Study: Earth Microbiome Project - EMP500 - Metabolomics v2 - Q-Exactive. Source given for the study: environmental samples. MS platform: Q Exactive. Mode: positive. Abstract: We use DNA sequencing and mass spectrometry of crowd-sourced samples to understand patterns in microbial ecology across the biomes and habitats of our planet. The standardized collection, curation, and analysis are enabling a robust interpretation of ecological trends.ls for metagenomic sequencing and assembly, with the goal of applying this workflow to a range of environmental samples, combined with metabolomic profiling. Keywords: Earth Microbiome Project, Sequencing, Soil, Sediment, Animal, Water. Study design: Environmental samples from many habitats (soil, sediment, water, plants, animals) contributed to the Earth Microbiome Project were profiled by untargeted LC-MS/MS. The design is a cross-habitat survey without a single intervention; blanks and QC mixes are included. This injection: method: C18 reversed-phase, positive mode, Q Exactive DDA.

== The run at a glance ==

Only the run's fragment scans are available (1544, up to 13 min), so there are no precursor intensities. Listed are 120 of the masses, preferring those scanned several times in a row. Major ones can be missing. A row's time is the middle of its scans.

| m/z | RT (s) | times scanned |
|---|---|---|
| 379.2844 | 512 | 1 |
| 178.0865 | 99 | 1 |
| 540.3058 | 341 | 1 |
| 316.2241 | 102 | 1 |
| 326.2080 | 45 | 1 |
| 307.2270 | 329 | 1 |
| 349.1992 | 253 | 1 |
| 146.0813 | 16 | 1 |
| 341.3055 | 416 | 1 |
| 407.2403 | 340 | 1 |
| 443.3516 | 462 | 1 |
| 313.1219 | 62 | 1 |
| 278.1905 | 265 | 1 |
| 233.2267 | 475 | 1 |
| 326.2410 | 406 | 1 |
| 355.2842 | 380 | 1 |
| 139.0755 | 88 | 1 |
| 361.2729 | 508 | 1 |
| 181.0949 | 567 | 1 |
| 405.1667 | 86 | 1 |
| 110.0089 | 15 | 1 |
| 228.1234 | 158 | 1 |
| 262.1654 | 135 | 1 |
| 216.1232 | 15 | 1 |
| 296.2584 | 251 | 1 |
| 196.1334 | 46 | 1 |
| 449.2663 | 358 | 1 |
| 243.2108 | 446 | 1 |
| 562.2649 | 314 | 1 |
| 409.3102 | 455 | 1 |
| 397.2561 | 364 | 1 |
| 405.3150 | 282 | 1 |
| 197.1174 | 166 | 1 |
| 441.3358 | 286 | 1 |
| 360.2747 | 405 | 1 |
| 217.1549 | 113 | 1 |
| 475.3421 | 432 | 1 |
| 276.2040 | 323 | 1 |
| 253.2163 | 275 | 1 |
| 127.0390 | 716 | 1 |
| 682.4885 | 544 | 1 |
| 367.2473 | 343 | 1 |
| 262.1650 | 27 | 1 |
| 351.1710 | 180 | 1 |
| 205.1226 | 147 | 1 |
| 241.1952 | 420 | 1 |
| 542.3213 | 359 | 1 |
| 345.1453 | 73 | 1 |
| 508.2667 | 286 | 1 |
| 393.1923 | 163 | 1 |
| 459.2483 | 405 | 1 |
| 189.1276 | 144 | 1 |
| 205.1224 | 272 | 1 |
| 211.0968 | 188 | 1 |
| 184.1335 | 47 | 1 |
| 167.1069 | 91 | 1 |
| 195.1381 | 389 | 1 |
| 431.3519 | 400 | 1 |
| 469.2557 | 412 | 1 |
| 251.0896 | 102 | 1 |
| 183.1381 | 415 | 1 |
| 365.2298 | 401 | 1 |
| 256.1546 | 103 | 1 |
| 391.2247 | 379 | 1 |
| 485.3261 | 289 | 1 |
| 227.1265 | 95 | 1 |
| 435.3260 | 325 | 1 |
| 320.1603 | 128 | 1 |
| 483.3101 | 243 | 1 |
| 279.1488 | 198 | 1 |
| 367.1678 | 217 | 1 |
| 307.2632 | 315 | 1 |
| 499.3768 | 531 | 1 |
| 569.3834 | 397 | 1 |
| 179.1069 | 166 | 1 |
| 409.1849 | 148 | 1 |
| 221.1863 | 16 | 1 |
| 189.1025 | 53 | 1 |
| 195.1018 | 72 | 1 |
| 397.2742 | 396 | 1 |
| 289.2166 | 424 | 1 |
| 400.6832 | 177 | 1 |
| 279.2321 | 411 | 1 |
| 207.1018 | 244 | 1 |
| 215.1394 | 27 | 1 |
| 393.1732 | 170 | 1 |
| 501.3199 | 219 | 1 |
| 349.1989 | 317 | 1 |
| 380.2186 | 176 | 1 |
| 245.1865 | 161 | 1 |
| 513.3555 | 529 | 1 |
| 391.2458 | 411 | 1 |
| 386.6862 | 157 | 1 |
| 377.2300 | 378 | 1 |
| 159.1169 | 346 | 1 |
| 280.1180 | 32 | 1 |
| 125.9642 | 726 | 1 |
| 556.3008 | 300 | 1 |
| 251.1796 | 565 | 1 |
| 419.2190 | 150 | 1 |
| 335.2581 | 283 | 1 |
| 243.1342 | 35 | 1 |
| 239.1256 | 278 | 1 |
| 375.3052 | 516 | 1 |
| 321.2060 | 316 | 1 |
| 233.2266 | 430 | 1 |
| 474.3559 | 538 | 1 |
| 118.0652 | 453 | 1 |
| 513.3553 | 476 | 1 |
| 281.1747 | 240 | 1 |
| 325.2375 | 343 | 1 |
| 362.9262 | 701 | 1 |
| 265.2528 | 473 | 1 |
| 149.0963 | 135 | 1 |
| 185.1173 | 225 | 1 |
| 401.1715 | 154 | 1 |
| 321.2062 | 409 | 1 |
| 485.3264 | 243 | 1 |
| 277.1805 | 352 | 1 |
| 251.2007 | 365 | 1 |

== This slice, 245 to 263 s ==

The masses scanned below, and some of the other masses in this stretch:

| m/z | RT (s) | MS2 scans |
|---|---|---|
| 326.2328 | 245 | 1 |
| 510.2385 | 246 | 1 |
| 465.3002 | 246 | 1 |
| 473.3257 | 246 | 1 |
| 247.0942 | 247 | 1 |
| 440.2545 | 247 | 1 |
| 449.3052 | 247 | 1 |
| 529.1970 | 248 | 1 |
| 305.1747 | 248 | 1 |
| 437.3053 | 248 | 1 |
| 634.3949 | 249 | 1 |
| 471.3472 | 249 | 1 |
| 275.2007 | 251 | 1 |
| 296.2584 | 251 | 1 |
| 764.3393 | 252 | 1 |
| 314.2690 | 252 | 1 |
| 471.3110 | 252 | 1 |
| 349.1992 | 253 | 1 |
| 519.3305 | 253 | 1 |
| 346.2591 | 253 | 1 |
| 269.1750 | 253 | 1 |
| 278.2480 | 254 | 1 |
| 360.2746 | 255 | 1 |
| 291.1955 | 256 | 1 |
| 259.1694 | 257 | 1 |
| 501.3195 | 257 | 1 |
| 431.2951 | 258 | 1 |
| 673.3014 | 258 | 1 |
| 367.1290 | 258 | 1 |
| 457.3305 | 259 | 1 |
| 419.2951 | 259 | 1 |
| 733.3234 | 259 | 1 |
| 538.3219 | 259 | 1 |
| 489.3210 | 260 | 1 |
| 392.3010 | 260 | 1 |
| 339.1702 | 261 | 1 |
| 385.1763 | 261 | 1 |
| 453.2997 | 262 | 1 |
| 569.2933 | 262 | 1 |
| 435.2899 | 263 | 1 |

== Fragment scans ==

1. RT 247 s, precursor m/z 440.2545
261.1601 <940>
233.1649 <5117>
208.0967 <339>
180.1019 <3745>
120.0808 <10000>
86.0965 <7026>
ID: [M+H]+ of C25H33N3O4; a weak lead is COC(=O)C(Cc1ccccc1)NC(=O)C(CC(C)C)NC(=O)C(N)Cc1ccccc1 or something close to it. Estimated probability 0.52.
Structure candidates for C25H33N3O4 [M+H]+, most likely first:
COC(=O)C(Cc1ccccc1)NC(=O)C(CC(C)C)NC(=O)C(N)Cc1ccccc1, p=0.24
COC(=O)C(Cc1ccccc1)NC(=O)C(Cc1ccccc1)NC(=O)C(N)CC(C)C (in silico), p=0.06
not listed, p=0.70
Peaks:
m/z 261.1601 C15H21N2O2+
m/z 233.1649 C14H21N2O+
m/z 180.1019 C10H14NO2+
m/z 120.0808 C8H10N+
m/z 86.0965 C5H12N+

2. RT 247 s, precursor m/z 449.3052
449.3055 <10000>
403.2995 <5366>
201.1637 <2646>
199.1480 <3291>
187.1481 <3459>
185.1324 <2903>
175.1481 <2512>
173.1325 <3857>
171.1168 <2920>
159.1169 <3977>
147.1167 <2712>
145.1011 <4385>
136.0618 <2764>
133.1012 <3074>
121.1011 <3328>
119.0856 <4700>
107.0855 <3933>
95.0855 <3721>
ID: Level 3: related to the [M+H-2H2O]+ ion of a known compound, CC(C)=CC1CC(C2CCC3(C)C4=CCC5C(C)(C)C(O)CCC5(C)C4CC(C=O)=C23)C(O)O1, with +O (+15.9949 Da). 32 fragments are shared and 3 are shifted. That gives C30H41O3+. Treat the relationship as a lead only.
Peaks:
m/z 449.3055 C30H41O3+ precursor
m/z 403.2995 C29H39O+ loss of CH2O2
m/z 201.1637 C15H21+
m/z 187.1481 C14H19+
m/z 185.1324 C14H17+
m/z 173.1325 C13H17+
m/z 171.1168 C13H15+
m/z 159.1169 C12H15+
m/z 145.1011 C11H13+
m/z 119.0856 C9H11+
m/z 107.0855 C8H11+
m/z 95.0855 C7H11+

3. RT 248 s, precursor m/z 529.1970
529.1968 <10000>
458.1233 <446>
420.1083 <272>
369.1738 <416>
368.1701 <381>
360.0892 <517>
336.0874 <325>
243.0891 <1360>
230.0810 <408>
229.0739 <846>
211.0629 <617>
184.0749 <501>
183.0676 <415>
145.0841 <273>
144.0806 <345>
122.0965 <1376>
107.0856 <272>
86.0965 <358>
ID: Low-mass fragments fit 144.0806 C10H10N+, 122.0965 C8H12N+, 107.0856 C8H11+, 86.0965 C5H12N+.

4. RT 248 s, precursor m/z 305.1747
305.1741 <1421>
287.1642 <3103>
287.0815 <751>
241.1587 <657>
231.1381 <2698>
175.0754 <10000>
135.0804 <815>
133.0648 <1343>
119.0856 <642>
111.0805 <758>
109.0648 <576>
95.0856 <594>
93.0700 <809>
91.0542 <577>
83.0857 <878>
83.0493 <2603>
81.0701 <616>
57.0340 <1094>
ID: The ion is C18H25O4+. Estimated probability 1.00.
Peaks:
m/z 305.1741 C18H25O4+ precursor
m/z 287.1642 C18H23O3+ loss of H2O
m/z 241.1587 C17H21O+ loss of CH2O2 + H2O
m/z 231.1381 C15H19O2+ loss of C3H6O2
m/z 175.0754 C11H11O2+
m/z 135.0804 C9H11O+
m/z 133.0648 C9H9O+
m/z 119.0856 C9H11+
m/z 111.0805 C7H11O+
m/z 109.0648 C7H9O+
m/z 95.0856 C7H11+
m/z 93.0700 C7H9+
m/z 91.0542 C7H7+
m/z 83.0857 C6H11+
m/z 83.0493 C5H7O+
m/z 81.0701 C6H9+
m/z 57.0340 C3H5O+

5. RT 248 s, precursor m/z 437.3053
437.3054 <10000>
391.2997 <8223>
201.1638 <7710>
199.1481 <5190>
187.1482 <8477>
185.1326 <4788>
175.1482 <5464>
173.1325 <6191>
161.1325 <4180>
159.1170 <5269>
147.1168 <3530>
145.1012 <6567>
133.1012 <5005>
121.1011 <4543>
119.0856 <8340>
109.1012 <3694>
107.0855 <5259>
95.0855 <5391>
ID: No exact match. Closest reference: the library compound, C=C(C)C1CCC2(C(=O)O)CCC3(C)C(CCC4C5(C)CCC(=O)C(C)(C)C5C(O)CC43C)C12 ([M+H-H2O]+ 453.3363), shifted by -16.0313 (-CH4). (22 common, 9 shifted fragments) Ion formula C29H41O3+. Treat the relationship as a lead only.
Peaks:
m/z 437.3054 C29H41O3+ precursor
m/z 391.2997 C28H39O+ loss of CH2O2
m/z 201.1638 C15H21+
m/z 199.1481 C15H19+
m/z 187.1482 C14H19+
m/z 185.1326 C14H17+
m/z 175.1482 C13H19+
m/z 173.1325 C13H17+
m/z 161.1325 C12H17+
m/z 159.1170 C12H15+
m/z 145.1012 C11H13+
m/z 119.0856 C9H11+
m/z 109.1012 C8H13+
m/z 107.0855 C8H11+

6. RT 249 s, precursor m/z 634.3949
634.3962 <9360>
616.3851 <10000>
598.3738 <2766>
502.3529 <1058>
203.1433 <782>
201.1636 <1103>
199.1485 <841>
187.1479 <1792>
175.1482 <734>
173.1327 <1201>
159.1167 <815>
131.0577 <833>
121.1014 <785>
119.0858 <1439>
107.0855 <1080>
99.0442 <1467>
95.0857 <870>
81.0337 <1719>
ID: The ion is C35H56NO9+. Estimated probability 0.96.
Peaks:
m/z 634.3962 C35H56NO9+ precursor
m/z 616.3851 C35H54NO8+ loss of H2O
m/z 598.3738 C35H52NO7+ loss of 2 H2O
m/z 502.3529 C30H48NO5+
m/z 203.1433 C14H19O+
m/z 201.1636 C15H21+
m/z 199.1485 C15H19+
m/z 187.1479 C14H19+
m/z 175.1482 C13H19+
m/z 173.1327 C13H17+
m/z 159.1167 C12H15+
m/z 119.0858 C9H11+
m/z 107.0855 C8H11+
m/z 99.0442 C5H7O2+
m/z 95.0857 C7H11+
m/z 81.0337 C5H5O+

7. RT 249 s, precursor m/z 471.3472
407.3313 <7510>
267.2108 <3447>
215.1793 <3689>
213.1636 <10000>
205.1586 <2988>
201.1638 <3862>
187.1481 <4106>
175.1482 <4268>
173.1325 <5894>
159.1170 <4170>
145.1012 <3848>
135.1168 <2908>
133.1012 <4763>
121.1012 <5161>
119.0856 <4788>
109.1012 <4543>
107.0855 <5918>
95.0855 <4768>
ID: Losses from the precursor: CH2O2 + H2O to 407.3313. Low-mass fragments fit 173.1325 C13H17+, 159.1170 C12H15+, 145.1012 C11H13+, 119.0856 C9H11+, 109.1012 C8H13+, 107.0855 C8H11+, 95.0855 C7H11+.

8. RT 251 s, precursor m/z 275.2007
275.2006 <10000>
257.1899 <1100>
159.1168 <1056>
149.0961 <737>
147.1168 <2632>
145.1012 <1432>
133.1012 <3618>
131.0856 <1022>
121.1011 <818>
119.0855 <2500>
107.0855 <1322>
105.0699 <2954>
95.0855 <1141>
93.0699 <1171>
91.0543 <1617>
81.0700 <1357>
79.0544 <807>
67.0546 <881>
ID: The ion is C18H27O2+. Estimated probability 1.00.
Peaks:
m/z 275.2006 C18H27O2+ precursor
m/z 257.1899 C18H25O+ loss of H2O
m/z 159.1168 C12H15+
m/z 149.0961 C10H13O+
m/z 145.1012 C11H13+
m/z 131.0856 C10H11+
m/z 119.0855 C9H11+
m/z 107.0855 C8H11+
m/z 105.0699 C8H9+
m/z 95.0855 C7H11+
m/z 93.0699 C7H9+
m/z 91.0543 C7H7+
m/z 81.0700 C6H9+
m/z 79.0544 C6H7+
m/z 67.0546 C5H7+

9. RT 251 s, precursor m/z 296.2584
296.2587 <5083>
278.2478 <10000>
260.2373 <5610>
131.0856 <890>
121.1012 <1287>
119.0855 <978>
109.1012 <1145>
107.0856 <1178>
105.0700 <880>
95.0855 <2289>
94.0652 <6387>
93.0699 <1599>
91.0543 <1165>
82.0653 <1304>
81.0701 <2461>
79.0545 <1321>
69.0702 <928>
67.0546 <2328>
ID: The ion is C18H34NO2+. Estimated probability 0.99.
Peaks:
m/z 296.2587 C18H34NO2+ precursor
m/z 278.2478 C18H32NO+ loss of H2O
m/z 260.2373 C18H30N+ loss of 2 H2O
m/z 131.0856 C10H11+
m/z 119.0855 C9H11+
m/z 109.1012 C8H13+
m/z 107.0856 C8H11+
m/z 105.0700 C8H9+
m/z 95.0855 C7H11+
m/z 94.0652 C6H8N+
m/z 93.0699 C7H9+
m/z 91.0543 C7H7+
m/z 82.0653 C5H8N+
m/z 81.0701 C6H9+
m/z 79.0545 C6H7+
m/z 69.0702 C5H9+
m/z 67.0546 C5H7+

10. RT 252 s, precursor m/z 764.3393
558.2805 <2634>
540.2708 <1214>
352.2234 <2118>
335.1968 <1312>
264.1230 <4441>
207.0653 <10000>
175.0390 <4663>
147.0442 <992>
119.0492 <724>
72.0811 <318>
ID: C40H50N3O12+; most likely C40H49N3O12 as [M+H]+. No structure assigned. Estimated probability 0.95. Class: Cinnamic acids and derivatives.
Structure candidates for C40H49N3O12 [M+H]+, most likely first:
COc1cc(C=CC(=O)NCCCCN(CCCNC(=O)C=Cc2cc(OC)c(O)c(OC)c2)C(=O)C=Cc2cc(OC)c(O)c(OC)c2)cc(OC)c1O (in silico), p=0.19
not listed, p=0.81
Peaks:
m/z 558.2805 C29H40N3O8+
m/z 540.2708 C29H38N3O7+
m/z 352.2234 C18H30N3O4+
m/z 335.1968 C18H27N2O4+
m/z 264.1230 C14H18NO4+
m/z 207.0653 C11H11O4+
m/z 175.0390 C10H7O3+
m/z 147.0442 C9H7O2+
m/z 119.0492 C8H7O+

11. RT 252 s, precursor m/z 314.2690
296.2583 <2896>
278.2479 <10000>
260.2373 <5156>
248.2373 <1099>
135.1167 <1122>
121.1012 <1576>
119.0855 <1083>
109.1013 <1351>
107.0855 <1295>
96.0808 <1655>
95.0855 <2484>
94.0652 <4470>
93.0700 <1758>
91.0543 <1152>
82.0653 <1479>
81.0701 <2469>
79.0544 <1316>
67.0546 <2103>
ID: Tentatively the lipid SPB 18:2;O3 (C18H35NO3, [M+H]+). Estimated probability 0.59.
Peaks:
m/z 296.2583 C18H34NO2+ loss of H2O
m/z 278.2479 C18H32NO+ loss of 2 H2O
m/z 260.2373 C18H30N+ loss of 3 H2O
m/z 248.2373 C17H30N+
m/z 119.0855 C9H11+
m/z 109.1013 C8H13+
m/z 107.0855 C8H11+
m/z 96.0808 C6H10N+
m/z 95.0855 C7H11+
m/z 94.0652 C6H8N+
m/z 93.0700 C7H9+
m/z 91.0543 C7H7+
m/z 82.0653 C5H8N+
m/z 81.0701 C6H9+
m/z 79.0544 C6H7+
m/z 67.0546 C5H7+

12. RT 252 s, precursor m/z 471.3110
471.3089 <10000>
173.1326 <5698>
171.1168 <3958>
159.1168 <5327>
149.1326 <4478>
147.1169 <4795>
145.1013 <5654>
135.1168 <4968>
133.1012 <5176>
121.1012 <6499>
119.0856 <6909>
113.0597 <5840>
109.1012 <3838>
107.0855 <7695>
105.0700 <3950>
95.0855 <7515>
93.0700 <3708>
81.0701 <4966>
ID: Tentative composition C29H43O5+. Estimated probability 0.50.
Peaks:
m/z 471.3089 C29H43O5+ precursor
m/z 173.1326 C13H17+
m/z 171.1168 C13H15+
m/z 159.1168 C12H15+
m/z 149.1326 C11H17+
m/z 145.1013 C11H13+
m/z 119.0856 C9H11+
m/z 113.0597 C6H9O2+
m/z 109.1012 C8H13+
m/z 107.0855 C8H11+
m/z 105.0700 C8H9+
m/z 95.0855 C7H11+
m/z 93.0700 C7H9+
m/z 81.0701 C6H9+

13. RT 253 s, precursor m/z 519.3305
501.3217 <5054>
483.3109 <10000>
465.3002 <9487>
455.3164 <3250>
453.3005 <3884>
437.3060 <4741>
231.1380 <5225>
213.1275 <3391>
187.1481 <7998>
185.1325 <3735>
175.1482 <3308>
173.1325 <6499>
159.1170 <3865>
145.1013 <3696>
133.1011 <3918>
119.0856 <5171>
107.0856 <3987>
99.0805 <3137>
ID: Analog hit: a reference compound | CC1CCC2(C(=O)O)CCC3(C)C(=CCC4C5(C)C(O)C(O)C(O)C(C)(C)C5CCC43C)C2C1(C)O | [M+H]+ | delta +13.9793 | +O -H2. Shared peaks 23, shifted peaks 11. That gives C30H46O7 ([M+H]+). Most simply CH2 oxidized to a carbonyl, position undetermined. The scaffold is a hypothesis.
Peaks:
m/z 501.3217 C30H45O6+ loss of H2O
m/z 483.3109 C30H43O5+ loss of 2 H2O
m/z 465.3002 C30H41O4+ loss of 3 H2O
m/z 455.3164 C29H43O4+ loss of CH2O2 + H2O
m/z 437.3060 C29H41O3+
m/z 231.1380 C15H19O2+
m/z 213.1275 C15H17O+
m/z 187.1481 C14H19+
m/z 185.1325 C14H17+
m/z 175.1482 C13H19+
m/z 173.1325 C13H17+
m/z 159.1170 C12H15+
m/z 145.1013 C11H13+
m/z 119.0856 C9H11+
m/z 107.0856 C8H11+
m/z 99.0805 C6H11O+

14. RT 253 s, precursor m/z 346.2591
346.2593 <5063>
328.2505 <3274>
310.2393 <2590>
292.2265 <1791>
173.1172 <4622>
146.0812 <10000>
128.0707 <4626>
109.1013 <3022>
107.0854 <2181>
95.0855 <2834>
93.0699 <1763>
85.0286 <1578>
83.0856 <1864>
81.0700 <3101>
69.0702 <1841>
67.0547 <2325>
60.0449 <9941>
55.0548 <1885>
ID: C18H36NO5+; most likely C18H35NO5 as [M+H]+. No structure assigned. Estimated probability 0.90.
Peaks:
m/z 346.2593 C18H36NO5+ precursor
m/z 292.2265 C18H30NO2+ loss of 3 H2O
m/z 173.1172 C9H17O3+
m/z 146.0812 C6H12NO3+
m/z 128.0707 C6H10NO2+
m/z 109.1013 C8H13+
m/z 107.0854 C8H11+
m/z 95.0855 C7H11+
m/z 93.0699 C7H9+
m/z 85.0286 C4H5O2+
m/z 83.0856 C6H11+
m/z 81.0700 C6H9+
m/z 69.0702 C5H9+
m/z 67.0547 C5H7+
m/z 60.0449 C2H6NO+
m/z 55.0548 C4H7+

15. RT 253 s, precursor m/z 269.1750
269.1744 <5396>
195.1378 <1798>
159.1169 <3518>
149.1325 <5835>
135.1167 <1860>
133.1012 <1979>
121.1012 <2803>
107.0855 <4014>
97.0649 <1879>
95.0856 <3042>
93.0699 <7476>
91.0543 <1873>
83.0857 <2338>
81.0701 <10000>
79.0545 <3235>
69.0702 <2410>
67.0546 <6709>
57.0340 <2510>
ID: The ion is C15H25O4+. Estimated probability 1.00.
Peaks:
m/z 269.1744 C15H25O4+ precursor
m/z 195.1378 C12H19O2+ loss of C3H6O2
m/z 159.1169 C12H15+
m/z 149.1325 C11H17+
m/z 107.0855 C8H11+
m/z 97.0649 C6H9O+
m/z 95.0856 C7H11+
m/z 93.0699 C7H9+
m/z 91.0543 C7H7+
m/z 83.0857 C6H11+
m/z 81.0701 C6H9+
m/z 79.0545 C6H7+
m/z 69.0702 C5H9+
m/z 67.0546 C5H7+
m/z 57.0340 C3H5O+

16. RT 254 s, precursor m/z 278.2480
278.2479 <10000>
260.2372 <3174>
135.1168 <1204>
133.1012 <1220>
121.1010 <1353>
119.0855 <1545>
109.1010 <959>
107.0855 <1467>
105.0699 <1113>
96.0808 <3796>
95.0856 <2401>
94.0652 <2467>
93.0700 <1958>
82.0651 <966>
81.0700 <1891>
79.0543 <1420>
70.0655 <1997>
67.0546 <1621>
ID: Elutes with scan 11, and together they fit one molecule, C18H35NO3, as [M+H]+ there and [M+H-2H2O]+ here. So this ion is probably C18H32NO+.
Peaks:
m/z 278.2479 C18H32NO+ precursor
m/z 260.2372 C18H30N+ loss of H2O
m/z 119.0855 C9H11+
m/z 109.1010 C8H13+
m/z 107.0855 C8H11+
m/z 105.0699 C8H9+
m/z 96.0808 C6H10N+
m/z 95.0856 C7H11+
m/z 94.0652 C6H8N+
m/z 93.0700 C7H9+
m/z 82.0651 C5H8N+
m/z 81.0700 C6H9+
m/z 79.0543 C6H7+
m/z 70.0655 C4H8N+
m/z 67.0546 C5H7+

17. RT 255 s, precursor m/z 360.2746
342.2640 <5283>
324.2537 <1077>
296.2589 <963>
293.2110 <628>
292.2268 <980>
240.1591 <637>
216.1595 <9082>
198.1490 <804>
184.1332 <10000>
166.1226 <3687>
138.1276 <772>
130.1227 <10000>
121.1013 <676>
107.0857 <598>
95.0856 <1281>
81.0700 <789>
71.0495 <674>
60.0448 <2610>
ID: C19H38NO5+; most likely C19H37NO5 as [M+H]+. No structure assigned. Estimated probability 0.84.
Peaks:
m/z 342.2640 C19H36NO4+ loss of H2O
m/z 324.2537 C19H34NO3+ loss of 2 H2O
m/z 296.2589 C18H34NO2+ loss of CH2O2 + H2O
m/z 293.2110 C18H29O3+
m/z 292.2268 C18H30NO2+
m/z 216.1595 C11H22NO3+
m/z 198.1490 C11H20NO2+
m/z 184.1332 C10H18NO2+
m/z 166.1226 C10H16NO+
m/z 138.1276 C9H16N+
m/z 130.1227 C7H16NO+
m/z 107.0857 C8H11+
m/z 95.0856 C7H11+
m/z 81.0700 C6H9+
m/z 71.0495 C4H7O+
m/z 60.0448 C2H6NO+

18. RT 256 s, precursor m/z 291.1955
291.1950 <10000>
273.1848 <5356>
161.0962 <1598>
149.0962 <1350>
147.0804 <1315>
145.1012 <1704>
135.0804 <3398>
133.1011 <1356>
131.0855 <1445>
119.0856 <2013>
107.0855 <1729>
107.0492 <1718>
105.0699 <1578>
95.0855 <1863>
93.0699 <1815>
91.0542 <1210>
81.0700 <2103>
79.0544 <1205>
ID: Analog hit: FA 18:2;O3 | [M+H-2H2O]+ | delta -2.0157 | -H2. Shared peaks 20, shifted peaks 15. That gives C18H27O3+. Treat the relationship as a lead only.
Peaks:
m/z 291.1950 C18H27O3+ precursor
m/z 273.1848 C18H25O2+ loss of H2O
m/z 161.0962 C11H13O+
m/z 149.0962 C10H13O+
m/z 147.0804 C10H11O+
m/z 145.1012 C11H13+
m/z 135.0804 C9H11O+
m/z 131.0855 C10H11+
m/z 119.0856 C9H11+
m/z 107.0855 C8H11+
m/z 107.0492 C7H7O+
m/z 105.0699 C8H9+
m/z 95.0855 C7H11+
m/z 93.0699 C7H9+
m/z 91.0542 C7H7+
m/z 81.0700 C6H9+
m/z 79.0544 C6H7+

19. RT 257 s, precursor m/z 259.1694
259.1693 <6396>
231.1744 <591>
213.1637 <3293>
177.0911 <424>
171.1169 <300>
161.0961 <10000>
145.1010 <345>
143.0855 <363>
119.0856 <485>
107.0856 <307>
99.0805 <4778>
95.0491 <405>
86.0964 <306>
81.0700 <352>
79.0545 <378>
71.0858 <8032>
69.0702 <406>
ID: The ion is C17H23O2+. Estimated probability 0.99.
Peaks:
m/z 259.1693 C17H23O2+ precursor
m/z 231.1744 C16H23O+ loss of CO
m/z 213.1637 C16H21+ loss of CH2O2
m/z 177.0911 C11H13O2+ loss of C6H10
m/z 161.0961 C11H13O+ loss of C6H10O
m/z 119.0856 C9H11+
m/z 99.0805 C6H11O+
m/z 95.0491 C6H7O+
m/z 71.0858 C5H11+
m/z 69.0702 C5H9+

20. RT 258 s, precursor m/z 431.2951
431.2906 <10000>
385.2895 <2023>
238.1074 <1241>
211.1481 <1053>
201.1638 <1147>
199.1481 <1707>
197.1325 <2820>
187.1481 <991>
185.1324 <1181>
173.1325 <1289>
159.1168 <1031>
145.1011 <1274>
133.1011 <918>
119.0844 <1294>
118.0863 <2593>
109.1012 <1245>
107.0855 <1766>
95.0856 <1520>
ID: Losses from the precursor: CH2O2 to 385.2895. Low-mass fragments fit 173.1325 C13H17+, 159.1168 C12H15+, 145.1011 C11H13+, 118.0863 C5H12NO2+, 109.1012 C8H13+, 107.0855 C8H11+, 95.0856 C7H11+.

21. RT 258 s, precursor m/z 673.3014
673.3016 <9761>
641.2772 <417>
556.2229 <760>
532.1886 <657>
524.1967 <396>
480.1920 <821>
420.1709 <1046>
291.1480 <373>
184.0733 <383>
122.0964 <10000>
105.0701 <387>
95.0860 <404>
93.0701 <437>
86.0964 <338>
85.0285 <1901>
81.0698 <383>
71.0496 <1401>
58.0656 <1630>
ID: Low-mass fragments fit 122.0964 C8H12N+, 85.0285 C4H5O2+, 71.0496 C4H7O+, 58.0656 C3H8N+.

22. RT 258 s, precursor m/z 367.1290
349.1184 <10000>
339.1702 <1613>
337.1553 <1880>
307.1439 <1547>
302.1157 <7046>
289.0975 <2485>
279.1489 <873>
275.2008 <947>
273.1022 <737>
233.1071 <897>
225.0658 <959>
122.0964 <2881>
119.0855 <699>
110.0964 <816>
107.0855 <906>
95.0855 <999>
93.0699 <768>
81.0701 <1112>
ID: Tentative composition C20H19N2O5+. Estimated probability 0.57.
Peaks:
m/z 349.1184 C20H17N2O4+ loss of H2O
m/z 289.0975 C18H13N2O2+ loss of C2H6O3
m/z 279.1489 C18H19N2O+ loss of C2O4
m/z 273.1022 C18H13N2O+ loss of C2H6O4
m/z 233.1071 C16H13N2+
m/z 225.0658 C13H9N2O2+
m/z 122.0964 C8H12N+
m/z 119.0855 C9H11+
m/z 110.0964 C7H12N+
m/z 107.0855 C8H11+
m/z 95.0855 C7H11+
m/z 93.0699 C7H9+
m/z 81.0701 C6H9+

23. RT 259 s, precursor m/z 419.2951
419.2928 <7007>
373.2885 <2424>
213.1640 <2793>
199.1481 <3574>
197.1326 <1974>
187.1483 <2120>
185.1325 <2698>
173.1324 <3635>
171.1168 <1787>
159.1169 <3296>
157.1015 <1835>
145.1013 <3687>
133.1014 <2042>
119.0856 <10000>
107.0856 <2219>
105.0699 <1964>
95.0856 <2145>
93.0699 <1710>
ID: Tentative composition C29H39O2+. Estimated probability 0.74.
Peaks:
m/z 419.2928 C29H39O2+ precursor
m/z 373.2885 C28H37+ loss of CH2O2
m/z 213.1640 C16H21+
m/z 199.1481 C15H19+
m/z 197.1326 C15H17+
m/z 187.1483 C14H19+
m/z 185.1325 C14H17+
m/z 173.1324 C13H17+
m/z 171.1168 C13H15+
m/z 159.1169 C12H15+
m/z 157.1015 C12H13+
m/z 145.1013 C11H13+
m/z 119.0856 C9H11+
m/z 107.0856 C8H11+
m/z 105.0699 C8H9+
m/z 95.0856 C7H11+
m/z 93.0699 C7H9+

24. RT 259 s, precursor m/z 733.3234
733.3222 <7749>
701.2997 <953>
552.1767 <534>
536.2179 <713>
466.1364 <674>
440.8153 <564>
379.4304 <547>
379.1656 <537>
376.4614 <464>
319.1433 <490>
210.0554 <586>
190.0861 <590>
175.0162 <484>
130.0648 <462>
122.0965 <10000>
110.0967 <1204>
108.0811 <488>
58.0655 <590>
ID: Low-mass fragments fit 122.0965 C8H12N+, 110.0967 C7H12N+, 58.0655 C3H8N+.

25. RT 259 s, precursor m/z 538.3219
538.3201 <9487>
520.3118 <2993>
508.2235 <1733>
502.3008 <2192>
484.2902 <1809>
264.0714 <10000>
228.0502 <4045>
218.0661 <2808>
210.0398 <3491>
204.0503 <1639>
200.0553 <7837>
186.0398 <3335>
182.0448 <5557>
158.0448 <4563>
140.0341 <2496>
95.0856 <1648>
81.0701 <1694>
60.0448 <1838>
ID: Losses from the precursor: H2O to 520.3118, 2 H2O to 502.3008, 3 H2O to 484.2902. Low-mass fragments fit 158.0448 C6H8NO4+, 140.0341 C6H6NO3+, 95.0856 C7H11+, 81.0701 C6H9+, 60.0448 C2H6NO+.

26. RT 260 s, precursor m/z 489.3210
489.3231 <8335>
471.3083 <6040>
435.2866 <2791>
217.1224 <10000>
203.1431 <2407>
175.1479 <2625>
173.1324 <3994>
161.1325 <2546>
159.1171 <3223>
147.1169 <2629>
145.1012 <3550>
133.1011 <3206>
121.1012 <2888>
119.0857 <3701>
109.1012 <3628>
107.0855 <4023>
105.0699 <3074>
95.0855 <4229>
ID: The ion is C29H45O6+. Estimated probability 0.99.
Peaks:
m/z 489.3231 C29H45O6+ precursor
m/z 217.1224 C14H17O2+
m/z 203.1431 C14H19O+
m/z 175.1479 C13H19+
m/z 173.1324 C13H17+
m/z 161.1325 C12H17+
m/z 159.1171 C12H15+
m/z 145.1012 C11H13+
m/z 119.0857 C9H11+
m/z 109.1012 C8H13+
m/z 107.0855 C8H11+
m/z 105.0699 C8H9+
m/z 95.0855 C7H11+

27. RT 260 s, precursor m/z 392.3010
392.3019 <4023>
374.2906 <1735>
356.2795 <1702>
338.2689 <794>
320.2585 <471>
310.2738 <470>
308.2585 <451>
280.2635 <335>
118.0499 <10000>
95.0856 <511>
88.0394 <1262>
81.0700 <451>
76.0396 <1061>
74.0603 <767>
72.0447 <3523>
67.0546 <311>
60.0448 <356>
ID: The ion is C20H42NO6+. Estimated probability 1.00.
Peaks:
m/z 392.3019 C20H42NO6+ precursor
m/z 374.2906 C20H40NO5+ loss of H2O
m/z 356.2795 C20H38NO4+ loss of 2 H2O
m/z 338.2689 C20H36NO3+ loss of 3 H2O
m/z 320.2585 C20H34NO2+
m/z 310.2738 C19H36NO2+
m/z 308.2585 C19H34NO2+
m/z 118.0499 C4H8NO3+
m/z 95.0856 C7H11+
m/z 88.0394 C3H6NO2+
m/z 81.0700 C6H9+
m/z 76.0396 C2H6NO2+
m/z 74.0603 C3H8NO+
m/z 72.0447 C3H6NO+

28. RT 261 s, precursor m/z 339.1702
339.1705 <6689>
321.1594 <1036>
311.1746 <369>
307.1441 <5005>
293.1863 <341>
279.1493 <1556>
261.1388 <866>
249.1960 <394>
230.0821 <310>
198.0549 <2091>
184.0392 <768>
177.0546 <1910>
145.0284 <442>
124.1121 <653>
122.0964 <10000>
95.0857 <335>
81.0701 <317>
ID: The ion is C20H23N2O3+. Estimated probability 1.00.
Peaks:
m/z 339.1705 C20H23N2O3+ precursor
m/z 321.1594 C20H21N2O2+ loss of H2O
m/z 307.1441 C19H19N2O2+ loss of CH4O
m/z 279.1493 C18H19N2O+ loss of C2H4O2
m/z 261.1388 C18H17N2+ loss of C2H6O3
m/z 198.0549 C12H8NO2+
m/z 184.0392 C11H6NO2+
m/z 177.0546 C10H9O3+
m/z 145.0284 C9H5O2+
m/z 124.1121 C8H14N+
m/z 122.0964 C8H12N+

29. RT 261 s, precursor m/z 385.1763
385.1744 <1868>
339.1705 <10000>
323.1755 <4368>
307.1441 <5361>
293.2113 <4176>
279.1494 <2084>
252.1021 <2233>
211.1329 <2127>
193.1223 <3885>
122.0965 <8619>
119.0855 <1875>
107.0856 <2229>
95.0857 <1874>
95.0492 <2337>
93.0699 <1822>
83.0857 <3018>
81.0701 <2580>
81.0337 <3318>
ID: C21H25N2O5+; most likely C21H24N2O5 as [M+H]+. No structure assigned. Estimated probability 0.91.
Peaks:
m/z 385.1744 C21H25N2O5+ precursor
m/z 339.1705 C20H23N2O3+ loss of CH2O2
m/z 323.1755 C20H23N2O2+ loss of CH2O3
m/z 307.1441 C19H19N2O2+ loss of C2H6O3
m/z 279.1494 C18H19N2O+
m/z 252.1021 C16H14NO2+
m/z 211.1329 C12H19O3+
m/z 193.1223 C12H17O2+
m/z 122.0965 C8H12N+
m/z 119.0855 C9H11+
m/z 107.0856 C8H11+
m/z 95.0857 C7H11+
m/z 95.0492 C6H7O+
m/z 93.0699 C7H9+
m/z 83.0857 C6H11+
m/z 81.0701 C6H9+
m/z 81.0337 C5H5O+

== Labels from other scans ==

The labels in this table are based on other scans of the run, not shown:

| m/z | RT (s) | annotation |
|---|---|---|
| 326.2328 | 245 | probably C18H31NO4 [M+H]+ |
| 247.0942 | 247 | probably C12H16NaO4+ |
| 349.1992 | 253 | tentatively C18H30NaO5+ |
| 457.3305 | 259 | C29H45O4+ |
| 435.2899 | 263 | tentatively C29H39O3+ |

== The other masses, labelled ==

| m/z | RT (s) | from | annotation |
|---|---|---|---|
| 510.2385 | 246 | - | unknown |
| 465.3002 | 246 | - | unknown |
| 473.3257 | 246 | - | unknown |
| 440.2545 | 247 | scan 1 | tentatively COC(=O)C(Cc1ccccc1)NC(=O)C(CC(C)C)NC(=O)C(N)Cc1ccccc1 or an isomer, C25H33N3O4 [M+H]+ |
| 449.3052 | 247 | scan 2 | C30H41O3+ |
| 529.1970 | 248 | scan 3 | unknown |
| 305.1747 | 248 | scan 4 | C18H25O4+ |
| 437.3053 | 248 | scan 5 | C29H41O3+ |
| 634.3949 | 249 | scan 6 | C35H56NO9+ |
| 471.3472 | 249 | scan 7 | unknown |
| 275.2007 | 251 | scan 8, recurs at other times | C18H27O2+ (perhaps background, or a peak's tail) |
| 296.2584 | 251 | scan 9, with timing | probably [M+H-H2O]+ of the molecule that gives 314.2690 (tentatively SPB 18:2;O3) |
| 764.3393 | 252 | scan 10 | probably C40H49N3O12 [M+H]+ |
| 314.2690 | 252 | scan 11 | tentatively SPB 18:2;O3, C18H35NO3 [M+H]+ |
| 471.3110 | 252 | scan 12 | tentatively C29H43O5+ |
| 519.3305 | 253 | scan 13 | probably C30H46O7 [M+H]+ |
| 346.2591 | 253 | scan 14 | probably C18H35NO5 [M+H]+ |
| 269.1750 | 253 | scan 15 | C15H25O4+ |
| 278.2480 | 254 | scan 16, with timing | probably [M+H-2H2O]+ of the molecule that gives 314.2690 (tentatively SPB 18:2;O3) |
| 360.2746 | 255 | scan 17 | probably C19H37NO5 [M+H]+ |
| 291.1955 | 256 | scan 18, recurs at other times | C18H27O3+ (perhaps background, or a peak's tail) |
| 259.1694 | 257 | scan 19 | C17H23O2+ |
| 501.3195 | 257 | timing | probably [M+H-H2O]+ of the molecule that gives 519.3305 (C30H46O7) |
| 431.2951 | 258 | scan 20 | unknown |
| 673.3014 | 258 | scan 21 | unknown |
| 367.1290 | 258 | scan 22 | tentatively C20H19N2O5+ |
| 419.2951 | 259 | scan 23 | tentatively C29H39O2+ |
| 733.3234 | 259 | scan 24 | unknown |
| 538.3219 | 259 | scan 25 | unknown |
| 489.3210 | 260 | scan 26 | C29H45O6+ |
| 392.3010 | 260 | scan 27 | C20H42NO6+ |
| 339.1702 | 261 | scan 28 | C20H23N2O3+ |
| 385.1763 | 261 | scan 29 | probably C21H24N2O5 [M+H]+ |
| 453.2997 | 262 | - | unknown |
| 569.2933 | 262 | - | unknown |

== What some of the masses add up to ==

- At 252 s, 3 masses probably come from one molecule, tentatively SPB 18:2;O3 (C18H35NO3): 314.2690 [M+H]+, 296.2584 [M+H-H2O]+ and 278.2480 [M+H-2H2O]+.
- At 253 s, 2 masses probably come from one molecule, C30H46O7: 519.3305 [M+H]+ and 501.3195 [M+H-H2O]+.